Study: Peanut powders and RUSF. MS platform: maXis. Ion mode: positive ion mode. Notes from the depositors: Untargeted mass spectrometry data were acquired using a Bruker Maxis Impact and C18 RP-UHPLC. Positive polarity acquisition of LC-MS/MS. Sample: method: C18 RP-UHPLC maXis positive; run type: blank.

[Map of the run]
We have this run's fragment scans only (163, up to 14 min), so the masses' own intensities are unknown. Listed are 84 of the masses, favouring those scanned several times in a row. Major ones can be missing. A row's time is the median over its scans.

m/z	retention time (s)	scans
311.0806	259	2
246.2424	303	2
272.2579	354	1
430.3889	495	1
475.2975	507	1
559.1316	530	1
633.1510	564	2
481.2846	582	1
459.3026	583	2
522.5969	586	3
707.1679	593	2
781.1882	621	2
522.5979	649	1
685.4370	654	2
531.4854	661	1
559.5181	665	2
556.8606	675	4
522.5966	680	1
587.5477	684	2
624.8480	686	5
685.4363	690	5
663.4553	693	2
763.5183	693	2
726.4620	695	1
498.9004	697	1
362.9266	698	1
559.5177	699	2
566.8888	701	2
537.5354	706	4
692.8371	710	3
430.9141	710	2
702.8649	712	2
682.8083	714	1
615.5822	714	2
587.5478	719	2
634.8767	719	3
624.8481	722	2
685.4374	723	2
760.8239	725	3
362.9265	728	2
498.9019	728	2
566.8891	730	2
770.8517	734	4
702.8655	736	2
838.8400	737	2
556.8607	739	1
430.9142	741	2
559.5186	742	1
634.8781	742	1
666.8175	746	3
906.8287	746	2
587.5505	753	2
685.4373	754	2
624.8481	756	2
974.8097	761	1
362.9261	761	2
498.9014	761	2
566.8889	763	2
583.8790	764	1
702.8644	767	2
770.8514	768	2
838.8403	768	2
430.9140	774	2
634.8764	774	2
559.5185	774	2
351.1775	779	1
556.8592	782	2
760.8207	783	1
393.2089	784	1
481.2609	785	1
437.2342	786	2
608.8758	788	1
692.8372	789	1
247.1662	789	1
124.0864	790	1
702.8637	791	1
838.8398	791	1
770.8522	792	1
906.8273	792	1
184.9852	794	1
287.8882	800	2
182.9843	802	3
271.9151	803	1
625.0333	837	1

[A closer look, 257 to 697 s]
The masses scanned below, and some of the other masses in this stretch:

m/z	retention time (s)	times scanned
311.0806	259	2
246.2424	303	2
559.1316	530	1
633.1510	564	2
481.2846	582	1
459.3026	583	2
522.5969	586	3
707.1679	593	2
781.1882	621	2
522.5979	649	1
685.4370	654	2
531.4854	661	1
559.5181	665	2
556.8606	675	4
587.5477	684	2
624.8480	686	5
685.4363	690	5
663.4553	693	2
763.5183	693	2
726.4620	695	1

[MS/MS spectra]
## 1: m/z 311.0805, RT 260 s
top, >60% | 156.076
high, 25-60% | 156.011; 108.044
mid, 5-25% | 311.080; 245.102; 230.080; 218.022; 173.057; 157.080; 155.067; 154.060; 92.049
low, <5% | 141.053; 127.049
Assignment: Assigned ions: 156.076 C6H10N3O2+, 156.011 C6H6NO2S+, 108.044 C6H6NO+, 92.049 C6H6N+. [M+H]+ of C12H14N4O4S, probably Sulfadimethoxine, COc1cc(NS(=O)(=O)c2ccc(N)cc2)nc(OC)n1.
Ranked candidates for C12H14N4O4S [M+H]+: 0.79 Sulfadimethoxine, COc1cc(NS(=O)(=O)c2ccc(N)cc2)nc(OC)n1; 0.09 sulphamoprine, COc1cc(OC)nc(NS(=O)(=O)c2ccc(N)cc2)n1; 0.05 Sulfadoxine, COc1ncnc(NS(=O)(=O)c2ccc(N)cc2)c1OC; 0.07 none of these

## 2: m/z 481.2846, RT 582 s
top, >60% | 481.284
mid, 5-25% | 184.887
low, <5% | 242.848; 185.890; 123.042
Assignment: Composition C28H43NaO3P+; not identified further. Another ion of the same compound would help confirm this.

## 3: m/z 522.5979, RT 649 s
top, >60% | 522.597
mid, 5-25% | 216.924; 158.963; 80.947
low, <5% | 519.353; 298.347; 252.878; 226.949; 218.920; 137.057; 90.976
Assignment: Reads as inorganic or metal-containing ion.

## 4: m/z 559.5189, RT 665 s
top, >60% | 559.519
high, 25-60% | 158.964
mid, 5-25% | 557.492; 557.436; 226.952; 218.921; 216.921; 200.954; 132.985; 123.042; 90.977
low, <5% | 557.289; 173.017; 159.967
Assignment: Reads as inorganic or metal-containing ion.

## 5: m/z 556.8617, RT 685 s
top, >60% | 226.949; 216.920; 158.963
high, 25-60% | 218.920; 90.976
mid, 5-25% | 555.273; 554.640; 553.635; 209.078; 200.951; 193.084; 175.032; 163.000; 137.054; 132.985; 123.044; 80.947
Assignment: Reads as inorganic or metal-containing ion.

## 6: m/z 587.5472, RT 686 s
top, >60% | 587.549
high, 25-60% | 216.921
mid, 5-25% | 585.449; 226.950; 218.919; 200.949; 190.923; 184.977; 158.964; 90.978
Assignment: Reads as inorganic or metal-containing ion.

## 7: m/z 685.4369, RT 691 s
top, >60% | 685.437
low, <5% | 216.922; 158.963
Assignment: Composition C42H63NaO4P+; not identified further. Another ion of the same compound would help confirm this.

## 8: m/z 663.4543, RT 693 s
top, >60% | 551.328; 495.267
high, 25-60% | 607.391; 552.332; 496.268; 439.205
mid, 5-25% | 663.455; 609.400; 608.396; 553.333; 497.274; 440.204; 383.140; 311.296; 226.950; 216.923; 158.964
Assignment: Assigned product ions: 607.391 C38H56O4P+, 551.328 C34H48O4P+, 495.267 C30H40O4P+, 439.205 C26H32O4P+. C42H63O4P, seen as [M+H]+. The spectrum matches Tris(2,4-di-tert-butylphenyl)phosphate, CC(C)(C)c1ccc(OP(=O)(Oc2ccc(C(C)(C)C)cc2C(C)(C)C)Oc2ccc(C(C)(C)C)cc2C(C)(C)C)c(C(C)(C)C)c1 (MSI level 2).

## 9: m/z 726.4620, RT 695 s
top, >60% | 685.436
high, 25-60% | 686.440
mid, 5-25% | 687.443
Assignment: Tentative formulas, best first: C35H68NO14+, score 0.13.

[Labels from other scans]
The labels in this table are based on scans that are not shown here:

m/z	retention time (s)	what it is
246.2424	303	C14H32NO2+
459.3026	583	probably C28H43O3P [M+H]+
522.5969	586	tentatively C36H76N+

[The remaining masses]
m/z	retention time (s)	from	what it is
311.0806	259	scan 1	likely Sulfadimethoxine, C12H14N4O4S [M+H]+, often an added standard
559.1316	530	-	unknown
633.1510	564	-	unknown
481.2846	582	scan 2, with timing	probably [M+Na]+ of the molecule that gives 459.3026 (C28H43O3P)
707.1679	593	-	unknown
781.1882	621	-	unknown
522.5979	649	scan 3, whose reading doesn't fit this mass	unknown
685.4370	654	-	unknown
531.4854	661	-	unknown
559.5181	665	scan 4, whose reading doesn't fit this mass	unknown
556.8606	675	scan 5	probably an inorganic or metal-containing ion
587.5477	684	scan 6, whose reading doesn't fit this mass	unknown
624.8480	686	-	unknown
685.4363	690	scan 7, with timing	probably [M+Na]+ of the molecule that gives 663.4553 (putatively Tris(2,4-di-tert-butylphenyl)phosphate), usually a lab contaminant
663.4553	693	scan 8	putatively Tris(2,4-di-tert-butylphenyl)phosphate, C42H63O4P [M+H]+, usually a lab contaminant
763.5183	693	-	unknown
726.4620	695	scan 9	unknown

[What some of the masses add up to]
- At 583 s, 2 masses probably come from one molecule, C28H43O3P: 459.3026 [M+H]+ and 481.2846 [M+Na]+.
- At 693 s, 2 masses probably come from one molecule, putatively Tris(2,4-di-tert-butylphenyl)phosphate (C42H63O4P), usually a lab contaminant: 663.4553 [M+H]+ and 685.4363 [M+Na]+.